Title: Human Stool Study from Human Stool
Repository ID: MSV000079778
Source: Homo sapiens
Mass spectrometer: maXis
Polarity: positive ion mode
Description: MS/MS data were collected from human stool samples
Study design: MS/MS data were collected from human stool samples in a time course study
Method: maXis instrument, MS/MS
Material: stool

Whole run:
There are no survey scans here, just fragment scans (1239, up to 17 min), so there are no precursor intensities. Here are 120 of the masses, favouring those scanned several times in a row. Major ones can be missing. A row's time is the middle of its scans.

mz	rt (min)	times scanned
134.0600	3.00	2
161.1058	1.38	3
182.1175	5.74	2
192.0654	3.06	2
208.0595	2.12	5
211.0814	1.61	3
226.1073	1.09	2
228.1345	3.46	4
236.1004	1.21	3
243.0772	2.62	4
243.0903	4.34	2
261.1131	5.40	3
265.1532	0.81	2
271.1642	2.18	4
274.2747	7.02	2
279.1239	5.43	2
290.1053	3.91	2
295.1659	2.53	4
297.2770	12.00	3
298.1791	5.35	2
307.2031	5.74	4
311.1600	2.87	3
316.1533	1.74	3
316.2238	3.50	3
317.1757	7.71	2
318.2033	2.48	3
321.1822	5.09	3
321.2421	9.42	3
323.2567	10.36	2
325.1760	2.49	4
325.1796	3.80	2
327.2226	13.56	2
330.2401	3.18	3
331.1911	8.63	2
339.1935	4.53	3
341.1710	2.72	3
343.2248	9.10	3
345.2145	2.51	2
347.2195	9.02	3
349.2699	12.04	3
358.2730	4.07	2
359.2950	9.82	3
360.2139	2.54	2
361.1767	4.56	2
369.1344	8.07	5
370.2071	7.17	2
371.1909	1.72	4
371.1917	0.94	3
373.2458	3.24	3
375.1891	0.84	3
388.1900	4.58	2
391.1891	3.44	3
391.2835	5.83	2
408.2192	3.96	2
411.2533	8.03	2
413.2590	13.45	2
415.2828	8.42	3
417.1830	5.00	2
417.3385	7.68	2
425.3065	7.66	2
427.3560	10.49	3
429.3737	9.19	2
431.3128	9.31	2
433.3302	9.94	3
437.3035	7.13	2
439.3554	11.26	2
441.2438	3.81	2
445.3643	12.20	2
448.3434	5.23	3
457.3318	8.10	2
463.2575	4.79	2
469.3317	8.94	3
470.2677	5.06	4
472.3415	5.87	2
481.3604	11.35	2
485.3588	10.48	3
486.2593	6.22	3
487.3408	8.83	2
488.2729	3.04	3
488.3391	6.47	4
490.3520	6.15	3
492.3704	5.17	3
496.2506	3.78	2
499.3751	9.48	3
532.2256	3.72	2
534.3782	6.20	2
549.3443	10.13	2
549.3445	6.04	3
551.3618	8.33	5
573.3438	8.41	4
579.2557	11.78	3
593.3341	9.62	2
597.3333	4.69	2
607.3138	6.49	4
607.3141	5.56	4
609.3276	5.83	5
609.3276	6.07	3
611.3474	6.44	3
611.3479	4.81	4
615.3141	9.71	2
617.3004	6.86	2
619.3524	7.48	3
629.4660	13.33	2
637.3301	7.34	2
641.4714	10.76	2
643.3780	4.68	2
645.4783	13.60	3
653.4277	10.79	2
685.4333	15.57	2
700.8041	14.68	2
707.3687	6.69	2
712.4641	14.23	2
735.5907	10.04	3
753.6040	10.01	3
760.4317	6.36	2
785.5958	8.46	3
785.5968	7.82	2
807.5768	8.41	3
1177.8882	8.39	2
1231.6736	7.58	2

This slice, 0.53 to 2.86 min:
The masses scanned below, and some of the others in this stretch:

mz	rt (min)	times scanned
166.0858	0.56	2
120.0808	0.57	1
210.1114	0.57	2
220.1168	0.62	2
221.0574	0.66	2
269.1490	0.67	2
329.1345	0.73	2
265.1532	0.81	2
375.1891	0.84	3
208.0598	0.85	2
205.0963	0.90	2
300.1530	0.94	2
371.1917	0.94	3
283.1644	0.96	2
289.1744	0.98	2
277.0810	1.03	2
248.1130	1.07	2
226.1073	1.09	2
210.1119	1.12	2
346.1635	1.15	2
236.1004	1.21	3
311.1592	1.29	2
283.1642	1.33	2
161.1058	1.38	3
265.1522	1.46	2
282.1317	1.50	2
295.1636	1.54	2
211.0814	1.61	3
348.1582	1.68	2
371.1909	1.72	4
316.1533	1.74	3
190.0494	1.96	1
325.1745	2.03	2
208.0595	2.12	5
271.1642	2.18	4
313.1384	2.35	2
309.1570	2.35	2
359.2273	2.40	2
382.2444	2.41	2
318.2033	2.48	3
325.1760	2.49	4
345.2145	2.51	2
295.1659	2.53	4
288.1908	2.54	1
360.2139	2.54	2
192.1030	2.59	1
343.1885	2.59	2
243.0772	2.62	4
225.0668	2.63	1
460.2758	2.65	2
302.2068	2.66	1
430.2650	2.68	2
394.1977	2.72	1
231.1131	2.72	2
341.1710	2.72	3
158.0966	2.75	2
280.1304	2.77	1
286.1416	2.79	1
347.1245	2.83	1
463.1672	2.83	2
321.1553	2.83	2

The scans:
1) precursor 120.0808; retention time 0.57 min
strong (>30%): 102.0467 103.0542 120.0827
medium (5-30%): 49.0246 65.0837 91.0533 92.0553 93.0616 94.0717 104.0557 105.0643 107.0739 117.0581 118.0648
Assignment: Ion formula C8H10N+; adduct and structure open. (p = 1.00).
Annotated peaks:
- 91.0533 C7H7+ (CH3N lost)
- 103.0542 C8H7+ (NH3 lost)

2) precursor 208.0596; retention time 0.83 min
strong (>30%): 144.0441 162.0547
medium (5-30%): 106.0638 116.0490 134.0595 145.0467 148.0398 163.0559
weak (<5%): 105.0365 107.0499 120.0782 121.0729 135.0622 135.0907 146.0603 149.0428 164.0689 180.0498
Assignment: Likely formula C10H9NO4 ([M+H]+, ion C10H10NO4+). (p = 0.96). Class: Indoles and derivatives.
Structure candidates for C10H9NO4 [M+H]+, most likely first:
- 2-(7-hydroxy-2-oxo-1,3-dihydroindol-3-yl)acetic acid, O=C(O)CC1C(=O)Nc2c(O)cccc21: 14%
- 2-(6-hydroxy-2-oxo-1,3-dihydroindol-3-yl)acetic acid, O=C(O)CC1C(=O)Nc2cc(O)ccc21: 5%
- 2-(5-hydroxy-2-oxo-1,3-dihydroindol-3-yl)acetic acid, O=C(O)CC1C(=O)Nc2ccc(O)cc21 (in silico): 3%
- not listed: 78%
Annotated peaks:
- 106.0638 C7H8N+ (C3H2O4 lost)
- 107.0499 C7H7O+ (C3H3NO3 lost)
- 116.0490 C8H6N+ (C2H4O4 lost)
- 134.0595 C8H8NO+ (C2H2O3 lost)
- 144.0441 C9H6NO+ (CH2O2 + H2O lost)
- 146.0603 C9H8NO+ (CH2O3 lost)
- 148.0398 C8H6NO2+ (C2H4O2 lost)
- 162.0547 C9H8NO2+ (CH2O2 lost)

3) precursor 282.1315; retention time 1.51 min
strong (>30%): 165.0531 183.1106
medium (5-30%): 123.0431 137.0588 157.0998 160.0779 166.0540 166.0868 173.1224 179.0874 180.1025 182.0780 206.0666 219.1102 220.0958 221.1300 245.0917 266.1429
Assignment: Likely formula C14H19NO5 ([M+H]+, ion C14H20NO5+). A better scan would help confirm this. (p = 0.76).
Structure candidates for C14H19NO5 [M+H]+, most likely first:
- CC(C)(C)OC(=O)NC(Cc1ccc(O)cc1)C(=O)O: 10%
- COc1ccccc1C(NC(=O)OC(C)(C)C)C(=O)O: 3%
- not listed: 87%
Annotated peaks:
- 123.0431 C7H7O2+ (C7H13NO3 lost)
- 137.0588 C8H9O2+ (C6H11NO3 lost)
- 157.0998 C12H13+ (C2H7NO5 lost)
- 165.0531 C9H9O3+ (C5H11NO2 lost)
- 166.0868 C9H12NO2+ (C5H8O3 lost)
- 180.1025 C10H14NO2+ (C4H6O3 lost)
- 220.0958 C12H14NO3+ (C2H6O2 lost)

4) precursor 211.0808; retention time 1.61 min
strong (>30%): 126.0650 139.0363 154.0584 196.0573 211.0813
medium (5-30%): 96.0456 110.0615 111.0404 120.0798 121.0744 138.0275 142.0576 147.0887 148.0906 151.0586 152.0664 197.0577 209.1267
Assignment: Tentatively 1,3,7-trimethyluric acid, Cn1c(=O)c2c(nc(O)n2C)n(C)c1=O (C8H10N4O3, [M+H]+).

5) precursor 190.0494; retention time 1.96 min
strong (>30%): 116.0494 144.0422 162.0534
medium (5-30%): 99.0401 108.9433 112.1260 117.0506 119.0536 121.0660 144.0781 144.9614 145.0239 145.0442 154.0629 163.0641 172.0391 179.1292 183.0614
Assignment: Ion formula C10H8NO3+; adduct and structure open. Some main peaks are unassigned, so the spectrum may be mixed.

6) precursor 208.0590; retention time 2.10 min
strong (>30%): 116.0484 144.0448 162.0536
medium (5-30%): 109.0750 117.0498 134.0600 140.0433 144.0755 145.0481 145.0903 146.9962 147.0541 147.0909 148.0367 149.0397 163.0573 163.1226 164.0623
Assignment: Tentative composition C10H10NO4+. (p = 0.57).
Annotated peaks:
- 116.0484 C8H6N+ (C2H4O4 lost)
- 134.0600 C8H8NO+ (C2H2O3 lost)
- 144.0448 C9H6NO+ (CH2O2 + H2O lost)
- 162.0536 C9H8NO2+ (CH2O2 lost)

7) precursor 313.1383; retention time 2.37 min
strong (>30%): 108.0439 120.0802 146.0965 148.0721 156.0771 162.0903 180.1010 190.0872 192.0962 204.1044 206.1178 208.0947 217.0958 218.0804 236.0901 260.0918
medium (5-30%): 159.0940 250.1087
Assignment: Tentative composition C14H21N2O6+. A better scan would help confirm this. (p = 0.67).
Annotated peaks:
- 108.0439 C6H6NO+
- 120.0802 C8H10N+ (C6H11NO6 lost)
- 146.0965 C10H12N+ (C4H9NO6 lost)
- 162.0903 C10H12NO+ (C4H9NO5 lost)
- 180.1010 C10H14NO2+ (C4H7NO4 lost)
- 190.0872 C11H12NO2+ (C3H9NO4 lost)
- 206.1178 C12H16NO2+ (C2H5NO4 lost)
- 208.0947 C11H14NO3+ (C3H7NO3 lost)
- 217.0958 C12H13N2O2+
- 218.0804 C12H12NO3+
- 236.0901 C12H14NO4+ (C2H7NO2 lost)
- 250.1087 C13H16NO4+ (CH5NO2 lost)
- 260.0918 C14H14NO4+ (2 H2O + NH3 lost)

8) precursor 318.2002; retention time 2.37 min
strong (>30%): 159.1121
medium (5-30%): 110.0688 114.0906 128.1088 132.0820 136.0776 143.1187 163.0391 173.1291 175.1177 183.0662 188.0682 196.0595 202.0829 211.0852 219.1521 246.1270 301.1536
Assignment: Tentative composition C14H28N3O5+. A better scan would help confirm this. (p = 0.79).
Structure candidates for C14H27N3O5 [M+H]+, most likely first:
- Ser-Val-Leu, CC(C)CC(NC(=O)C(NC(=O)C(N)CO)C(C)C)C(=O)O: 11%
- Ser-Val-Ile, CCC(C)C(NC(=O)C(NC(=O)C(N)CO)C(C)C)C(=O)O: 9%
- CC(C)CC(NC(=O)C(NC(=O)C(O)CN)C(C)C)C(=O)O: 3%
- not listed: 77%
Annotated peaks:
- 114.0906 C6H12NO+
- 132.0820 C9H10N+
- 143.1187 C7H15N2O+ (C7H13NO4 lost)
- 159.1121 C7H15N2O2+ (C7H13NO3 lost)
- 163.0391 C9H7O3+
- 173.1291 C8H17N2O2+ (C6H11NO3 lost)
- 202.0829 C7H12N3O4+ (C7H16O lost)

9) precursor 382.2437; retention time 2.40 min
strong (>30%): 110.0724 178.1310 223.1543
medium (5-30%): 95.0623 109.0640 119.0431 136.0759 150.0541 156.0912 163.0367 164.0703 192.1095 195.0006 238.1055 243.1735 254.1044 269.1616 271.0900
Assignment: Tentative composition C18H32N5O4+. A better scan would help confirm this. (p = 0.73).
Structure candidates for C18H31N5O4 [M+H]+, most likely first:
- CC(C)CC(NC(=O)C(CC(C)C)NC(=O)C(N)Cc1cnc[nH]1)C(=O)O: 9%
- CCC(C)C(NC(=O)C(NC(=O)C(N)Cc1cnc[nH]1)C(C)CC)C(=O)O: 9%
- CC(C)CC(N)C(=O)NC(Cc1cnc[nH]1)C(=O)NC(CC(C)C)C(=O)O: 8%
- CCC(C)C(NC(=O)C(Cc1cnc[nH]1)NC(=O)C(N)CC(C)C)C(=O)O: 6%
- CCC(C)C(NC(=O)C(N)Cc1cnc[nH]1)C(=O)NC(CC(C)C)C(=O)O: 4%
- not listed: 64%
Annotated peaks:
- 109.0640 C7H9O+
- 136.0759 C8H10NO+
- 150.0541 C8H8NO2+
- 164.0703 C9H10NO2+
- 192.1095 C5H14N5O3+ (C13H18O lost)
- 223.1543 C11H19N4O+ (C7H13NO3 lost)
- 238.1055 C12H16NO4+ (C6H16N4 lost)

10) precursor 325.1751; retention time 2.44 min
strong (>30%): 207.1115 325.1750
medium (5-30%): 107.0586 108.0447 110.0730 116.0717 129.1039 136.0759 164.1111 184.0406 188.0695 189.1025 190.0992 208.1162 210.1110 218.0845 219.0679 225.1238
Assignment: Tentative composition C16H25N2O5+. A better scan would help confirm this. (p = 0.74).
Annotated peaks:
- 107.0586 C6H7N2+
- 108.0447 C6H6NO+
- 116.0717 C5H10NO2+
- 129.1039 C6H13N2O+ (C10H12O4 lost)
- 136.0759 C8H10NO+ (C8H15NO4 lost)
- 189.1025 C11H13N2O+ (C5H12O4 lost)
- 207.1115 C11H15N2O2+ (C5H10O3 lost)
- 210.1110 C11H16NO3+ (C5H9NO2 lost)
- 225.1238 C11H17N2O3+ (C5H8O2 lost)
- 325.1750 C16H25N2O5+ precursor

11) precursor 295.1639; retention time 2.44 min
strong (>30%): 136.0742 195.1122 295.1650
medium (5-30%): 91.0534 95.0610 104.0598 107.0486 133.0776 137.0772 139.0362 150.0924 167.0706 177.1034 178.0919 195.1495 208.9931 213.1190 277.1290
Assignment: [M+H]+ of C15H22N2O4; probably H-Tyr-Leu-OH, CC(C)CC(NC(=O)C(N)Cc1ccc(O)cc1)C(=O)O or a near isomer. A better scan would help confirm this. (p = 0.75).
Annotated peaks:
- 91.0534 C7H7+
- 95.0610 C5H7N2+
- 107.0486 C7H7O+ (C8H16N2O3 lost)
- 133.0776 C8H9N2+ (C7H14O4 lost)
- 136.0742 C8H10NO+ (C7H13NO3 lost)
- 150.0924 C9H12NO+ (C6H11NO3 lost)
- 167.0706 C9H11O3+ (C6H12N2O lost)
- 177.1034 C10H13N2O+ (C5H10O3 lost)
- 195.1122 C10H15N2O2+ (C5H8O2 lost)
- 195.1495 C11H19N2O+ (C4H4O3 lost)
- 295.1650 C15H23N2O4+ precursor

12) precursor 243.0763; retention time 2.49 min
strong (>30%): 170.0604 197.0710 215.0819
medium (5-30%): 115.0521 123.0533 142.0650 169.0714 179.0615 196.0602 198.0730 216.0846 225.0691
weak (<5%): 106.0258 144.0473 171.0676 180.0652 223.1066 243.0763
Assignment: Likely formula C13H10N2O3 ([M+H]+, ion C13H11N2O3+). (p = 0.97).
Structure candidates for C13H10N2O3 [M+H]+, most likely first:
- Cc1nc(C(=O)O)cc2c1[nH]c1ccc(O)cc12 (in silico): 8%
- 5-(6-hydroxy-1H-indol-3-yl)-1H-pyrrole-2-carboxylic acid, O=C(O)c1ccc(-c2c[nH]c3cc(O)ccc23)[nH]1: 4%
- Cc1nc(C(=O)O)cc2c1[nH]c1cc(O)ccc12 (in silico): 3%
- 5-(4-hydroxy-1H-indol-3-yl)-1H-pyrrole-2-carboxylic acid, O=C(O)c1ccc(-c2c[nH]c3cccc(O)c23)[nH]1: 3%
- not listed: 82%
Annotated peaks:
- 123.0533 C6H7N2O+ (C7H4O2 lost)
- 142.0650 C10H8N+ (C3H3NO3 lost)
- 170.0604 C11H8NO+ (C2H3NO2 lost)
- 179.0615 C12H7N2+ (CH2O2 + H2O lost)
- 197.0710 C12H9N2O+ (CH2O2 lost)
- 215.0819 C12H11N2O2+ (CO lost)
- 243.0763 C13H11N2O3+ precursor

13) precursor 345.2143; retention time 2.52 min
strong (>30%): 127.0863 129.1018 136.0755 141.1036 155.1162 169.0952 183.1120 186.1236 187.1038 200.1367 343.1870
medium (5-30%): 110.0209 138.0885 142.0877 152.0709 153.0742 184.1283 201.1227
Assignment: Likely formula C15H28N4O5 ([M+H]+, ion C15H29N4O5+). A better scan would help confirm this. (p = 0.89).
Annotated peaks:
- 127.0863 C6H11N2O+
- 129.1018 C6H13N2O+
- 136.0755 C8H10NO+
- 138.0885 C3H12N3O3+
- 141.1036 C7H13N2O+
- 142.0877 C7H12NO2+
- 152.0709 C8H10NO2+ (C7H19N3O3 lost)
- 155.1162 C8H15N2O+ (C7H14N2O4 lost)
- 169.0952 C8H13N2O2+ (C7H16N2O3 lost)
- 183.1120 C9H15N2O2+ (C6H14N2O3 lost)
- 186.1236 C8H16N3O2+ (C7H13NO3 lost)
- 201.1227 C9H17N2O3+ (C6H12N2O2 lost)

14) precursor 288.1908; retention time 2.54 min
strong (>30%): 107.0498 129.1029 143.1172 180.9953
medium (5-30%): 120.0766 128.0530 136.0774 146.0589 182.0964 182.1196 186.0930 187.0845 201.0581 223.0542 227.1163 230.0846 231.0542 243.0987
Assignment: Tentative composition C13H26N3O4+. A better scan would help confirm this. (p = 0.76).
Annotated peaks:
- 107.0498 C7H7O+
- 120.0766 C3H10N3O2+ (C10H16O2 lost)
- 129.1029 C6H13N2O+ (C7H13NO3 lost)
- 136.0774 C8H10NO+
- 143.1172 C7H15N2O+ (C6H11NO3 lost)
- 146.0589 C9H8NO+

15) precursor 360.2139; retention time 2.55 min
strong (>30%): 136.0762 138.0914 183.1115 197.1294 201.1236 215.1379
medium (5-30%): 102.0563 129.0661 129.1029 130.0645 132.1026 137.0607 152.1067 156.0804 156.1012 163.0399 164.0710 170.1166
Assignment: Likely formula C16H29N3O6 ([M+H]+, ion C16H30N3O6+). A better scan would help confirm this. (p = 0.81).
Annotated peaks:
- 102.0563 C4H8NO2+
- 129.0661 C5H9N2O2+
- 129.1029 C6H13N2O+
- 130.0645 C9H8N+
- 132.1026 C6H14NO2+
- 136.0762 C8H10NO+
- 137.0607 C8H9O2+
- 138.0914 C8H12NO+
- 152.1067 C9H14NO+
- 156.0804 C11H10N+
- 156.1012 C8H14NO2+
- 163.0399 C9H7O3+
- 164.0710 C9H10NO2+
- 170.1166 C9H16NO2+ (C7H14N2O4 lost)
- 183.1115 C9H15N2O2+ (C7H15NO4 lost)
- 197.1294 C10H17N2O2+ (C6H13NO4 lost)
- 201.1236 C9H17N2O3+ (C7H13NO3 lost)
- 215.1379 C10H19N2O3+ (C6H11NO3 lost)

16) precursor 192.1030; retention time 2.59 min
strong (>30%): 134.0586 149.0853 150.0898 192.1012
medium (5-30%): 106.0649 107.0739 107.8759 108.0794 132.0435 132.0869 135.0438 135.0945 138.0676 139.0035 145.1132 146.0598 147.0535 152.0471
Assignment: Tentative composition C11H14NO2+. (p = 0.90).
Annotated peaks:
- 106.0649 C7H8N+ (C4H6O2 lost)
- 108.0794 C7H10N+ (C4H4O2 lost)
- 132.0435 C8H6NO+ (C3H8O lost)
- 134.0586 C8H8NO+ (C3H6O lost)
- 135.0438 C8H7O2+ (C3H7N lost)
- 146.0598 C9H8NO+ (C2H6O lost)
- 150.0898 C9H12NO+ (C2H2O lost)
- 192.1012 C11H14NO2+ precursor

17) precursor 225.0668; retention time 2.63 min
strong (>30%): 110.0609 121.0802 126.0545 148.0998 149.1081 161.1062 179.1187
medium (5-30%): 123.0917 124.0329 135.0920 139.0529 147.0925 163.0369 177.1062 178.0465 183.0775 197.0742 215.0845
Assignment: Tentative composition C13H9N2O2+. This ion alone may not settle the call. Some main peaks are unassigned, so the spectrum may be mixed.

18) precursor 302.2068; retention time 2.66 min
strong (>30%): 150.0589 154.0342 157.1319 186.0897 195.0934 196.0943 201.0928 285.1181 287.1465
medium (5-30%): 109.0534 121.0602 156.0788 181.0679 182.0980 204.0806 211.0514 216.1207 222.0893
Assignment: Tentative composition C14H28N3O4+. A better scan would help confirm this. Some main peaks are unassigned, so the spectrum may be mixed.

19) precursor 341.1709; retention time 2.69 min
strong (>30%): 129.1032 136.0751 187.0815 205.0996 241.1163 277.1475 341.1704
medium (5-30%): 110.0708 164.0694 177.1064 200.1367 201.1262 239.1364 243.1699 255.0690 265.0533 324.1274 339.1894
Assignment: Tentative composition C16H25N2O6+. A better scan would help confirm this. (p = 0.70).
Structure candidates for C16H24N2O6 [M+H]+, most likely first:
- Cc1cccc(C(O)CN(CCO)C(=O)OC(C)(C)C)c1[N+](=O)[O-]: 24%
- not listed: 76%
Annotated peaks:
- 129.1032 C6H13N2O+
- 136.0751 C8H10NO+
- 164.0694 C9H10NO2+ (C7H15NO4 lost)
- 201.1262 C14H17O+ (C2H8N2O5 lost)
- 241.1163 C11H17N2O4+ (C5H8O2 lost)
- 243.1699 C12H23N2O3+ (C4H2O3 lost)
- 341.1704 C16H25N2O6+ precursor

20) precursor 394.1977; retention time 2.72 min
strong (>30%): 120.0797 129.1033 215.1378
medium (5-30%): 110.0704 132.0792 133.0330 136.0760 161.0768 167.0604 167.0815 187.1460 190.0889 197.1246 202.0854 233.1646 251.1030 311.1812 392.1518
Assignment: Likely formula C19H27N3O6 ([M+H]+, ion C19H28N3O6+). A better scan would help confirm this. (p = 0.71).
Annotated peaks:
- 110.0704 C5H8N3+
- 120.0797 C8H10N+
- 129.1033 C6H13N2O+
- 132.0792 C9H10N+
- 136.0760 C8H10NO+
- 167.0604 C11H7N2+
- 167.0815 C8H11N2O2+
- 202.0854 C12H12NO2+ (C7H16N2O4 lost)
- 215.1378 C10H19N2O3+ (C9H9NO3 lost)
- 233.1646 C14H21N2O+ (C5H7NO5 lost)
- 251.1030 C12H15N2O4+ (C7H13NO2 lost)

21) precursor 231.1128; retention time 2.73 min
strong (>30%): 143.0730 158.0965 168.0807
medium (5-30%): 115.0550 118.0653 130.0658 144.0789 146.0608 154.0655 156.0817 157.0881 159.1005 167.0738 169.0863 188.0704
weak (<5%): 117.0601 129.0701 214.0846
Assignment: Likely Tetrahydroharman-3-carboxylic acid, CC1NC(C(=O)O)Cc2c1[nH]c1ccccc21 (C13H14N2O2, [M+H]+). (p = 0.73). Class: Harmala alkaloids.
Structure candidates for C13H14N2O2 [M+H]+, most likely first:
- Tetrahydroharman-3-carboxylic acid, CC1NC(C(=O)O)Cc2c1[nH]c1ccccc21: 73%
- CC1c2c([nH]c3ccccc23)CNC1C(=O)O: 4%
- not listed: 23%
Annotated peaks:
- 115.0550 C9H7+ (C4H8N2O2 lost)
- 118.0653 C8H8N+ (C5H7NO2 lost)
- 130.0658 C9H8N+ indolylmethyl (quinolinium)
- 146.0608 C9H8NO+ (C4H7NO lost)
- 154.0655 C11H8N+ (C2H7NO2 lost)
- 156.0817 C11H10N+ (C2H5NO2 lost)
- 158.0965 C11H12N+ (C2H3NO2 lost)
- 168.0807 C12H10N+ (CH5NO2 lost)
- 188.0704 C11H10NO2+ (C2H5N lost)
- 214.0846 C13H12NO2+ (NH3 lost)

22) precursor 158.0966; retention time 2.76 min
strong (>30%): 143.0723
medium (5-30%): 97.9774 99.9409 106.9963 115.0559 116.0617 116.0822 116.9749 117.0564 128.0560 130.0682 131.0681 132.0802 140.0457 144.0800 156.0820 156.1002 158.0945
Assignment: Ion formula C11H12N+; adduct and structure open. May be an in-source fragment. (p = 0.97).
Annotated peaks:
- 115.0559 C9H7+ (C2H5N lost)
- 132.0802 C9H10N+ (C2H2 lost)
- 144.0800 C10H10N+ (CH2 lost)
- 158.0945 C11H12N+ precursor

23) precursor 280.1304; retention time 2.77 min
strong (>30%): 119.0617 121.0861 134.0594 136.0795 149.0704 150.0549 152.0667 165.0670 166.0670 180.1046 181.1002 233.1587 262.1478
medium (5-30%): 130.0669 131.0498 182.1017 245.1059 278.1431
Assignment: Tentative composition C13H18N3O4+. A better scan would help confirm this. (p = 0.85).
Structure candidates for C13H17N3O4 [M+H]+, most likely first:
- Cc1ncc(CO)c(C=NN2CCCC2C(=O)O)c1O (in silico): 10%
- not listed: 90%
Annotated peaks:
- 119.0617 C7H7N2+ (C6H11NO4 lost)
- 121.0861 C5H13O3+ (C8H5N3O lost)
- 130.0669 C9H8N+ (C4H10N2O4 lost)
- 131.0498 C9H7O+ (C4H11N3O3 lost)
- 134.0594 C8H8NO+ (C5H10N2O3 lost)
- 149.0704 C8H9N2O+ (C5H9NO3 lost)
- 150.0549 C8H8NO2+ (C5H10N2O2 lost)
- 152.0667 C3H10N3O4+ (C10H8 lost)
- 165.0670 C8H9N2O2+ (C5H9NO2 lost)

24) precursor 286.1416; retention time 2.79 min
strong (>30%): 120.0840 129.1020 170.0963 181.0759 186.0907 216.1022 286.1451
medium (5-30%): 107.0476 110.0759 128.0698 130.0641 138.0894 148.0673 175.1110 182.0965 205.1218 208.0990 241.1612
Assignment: Tentative composition C17H20NO3+. A better scan would help confirm this. (p = 0.79).
Annotated peaks:
- 107.0476 C7H7O+ (C10H13NO2 lost)
- 128.0698 C6H10NO2+ (C11H10O lost)
- 130.0641 C9H8N+ (C8H12O3 lost)
- 138.0894 C8H12NO+ (C9H8O2 lost)
- 170.0963 C12H12N+ (C5H8O3 lost)
- 175.1110 C12H15O+ (C5H5NO2 lost)
- 182.0965 C13H12N+ (C4H8O3 lost)
- 186.0907 C12H12NO+ (C5H8O2 lost)
- 205.1218 C13H17O2+ (C4H3NO lost)
- 208.0990 C11H14NO3+ (C6H6 lost)
- 216.1022 C13H14NO2+ (C4H6O lost)
- 286.1451 C17H20NO3+ precursor

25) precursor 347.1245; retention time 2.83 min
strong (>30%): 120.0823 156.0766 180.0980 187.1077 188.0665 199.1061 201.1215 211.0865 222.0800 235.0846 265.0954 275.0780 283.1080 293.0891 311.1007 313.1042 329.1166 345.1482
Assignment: Tentative composition C17H19N2O6+. (p = 0.84).
Structure candidates for C17H18N2O6 [M+H]+, most likely first:
- Nifedipine, COC(=O)C1=C(C)NC(C)=C(C(=O)OC)C1c1ccccc1[N+](=O)[O-]: 26%
- not listed: 74%
Annotated peaks:
- 120.0823 C8H10N+
- 199.1061 C9H15N2O3+ (C8H4O3 lost)
- 211.0865 C13H11N2O+ (C4H8O5 lost)
- 235.0846 C15H11N2O+
- 265.0954 C16H13N2O2+
- 283.1080 C16H15N2O3+ (CH2O2 + H2O lost)
- 311.1007 C17H15N2O4+ (2 H2O lost)
- 329.1166 C17H17N2O5+ (H2O lost)

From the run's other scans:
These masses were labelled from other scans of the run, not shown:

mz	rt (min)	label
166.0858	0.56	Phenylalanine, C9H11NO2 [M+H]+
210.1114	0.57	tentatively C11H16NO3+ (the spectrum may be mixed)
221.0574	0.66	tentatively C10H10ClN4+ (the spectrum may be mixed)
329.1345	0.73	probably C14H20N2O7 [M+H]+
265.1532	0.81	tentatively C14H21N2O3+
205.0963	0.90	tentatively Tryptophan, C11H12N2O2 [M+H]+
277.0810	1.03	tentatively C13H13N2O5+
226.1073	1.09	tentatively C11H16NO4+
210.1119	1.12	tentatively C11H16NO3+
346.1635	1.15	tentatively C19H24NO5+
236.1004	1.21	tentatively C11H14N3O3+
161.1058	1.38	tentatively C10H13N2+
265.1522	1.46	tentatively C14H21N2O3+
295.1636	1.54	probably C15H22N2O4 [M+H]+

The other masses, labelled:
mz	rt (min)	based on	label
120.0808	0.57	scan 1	C8H10N+
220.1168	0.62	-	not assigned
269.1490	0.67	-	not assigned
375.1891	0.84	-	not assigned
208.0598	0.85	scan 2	probably C10H9NO4 [M+H]+
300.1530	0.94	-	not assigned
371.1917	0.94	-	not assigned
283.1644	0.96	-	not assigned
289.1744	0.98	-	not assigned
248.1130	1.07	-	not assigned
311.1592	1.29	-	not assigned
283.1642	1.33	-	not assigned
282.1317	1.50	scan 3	probably C14H19NO5 [M+H]+
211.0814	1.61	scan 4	tentatively 1,3,7-trimethyluric acid, C8H10N4O3 [M+H]+
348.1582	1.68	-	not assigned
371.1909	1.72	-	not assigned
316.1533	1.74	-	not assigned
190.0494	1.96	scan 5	probably C10H8NO3+ (the spectrum may be mixed)
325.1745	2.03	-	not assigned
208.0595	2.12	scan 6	tentatively C10H10NO4+
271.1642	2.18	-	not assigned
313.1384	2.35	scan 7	tentatively C14H21N2O6+
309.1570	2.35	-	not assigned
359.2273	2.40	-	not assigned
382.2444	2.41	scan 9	tentatively C18H32N5O4+
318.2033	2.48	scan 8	tentatively C14H28N3O5+
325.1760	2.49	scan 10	tentatively C16H25N2O5+
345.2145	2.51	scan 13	probably C15H28N4O5 [M+H]+
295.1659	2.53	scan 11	likely H-Tyr-Leu-OH or an isomer, C15H22N2O4 [M+H]+
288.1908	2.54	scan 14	tentatively C13H26N3O4+
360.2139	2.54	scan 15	probably C16H29N3O6 [M+H]+
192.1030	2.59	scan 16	tentatively C11H14NO2+
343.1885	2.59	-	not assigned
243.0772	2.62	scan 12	probably C13H10N2O3 [M+H]+
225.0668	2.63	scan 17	tentatively C13H9N2O2+ (the spectrum may be mixed)
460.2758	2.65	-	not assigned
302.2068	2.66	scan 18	tentatively C14H28N3O4+ (the spectrum may be mixed)
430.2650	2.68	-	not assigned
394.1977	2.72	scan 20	probably C19H27N3O6 [M+H]+
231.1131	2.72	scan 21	likely Tetrahydroharman-3-carboxylic acid, C13H14N2O2 [M+H]+
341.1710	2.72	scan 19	tentatively C16H25N2O6+
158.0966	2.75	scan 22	C11H12N+
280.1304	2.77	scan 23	tentatively C13H18N3O4+
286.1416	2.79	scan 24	tentatively C17H20NO3+
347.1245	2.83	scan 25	tentatively C17H19N2O6+
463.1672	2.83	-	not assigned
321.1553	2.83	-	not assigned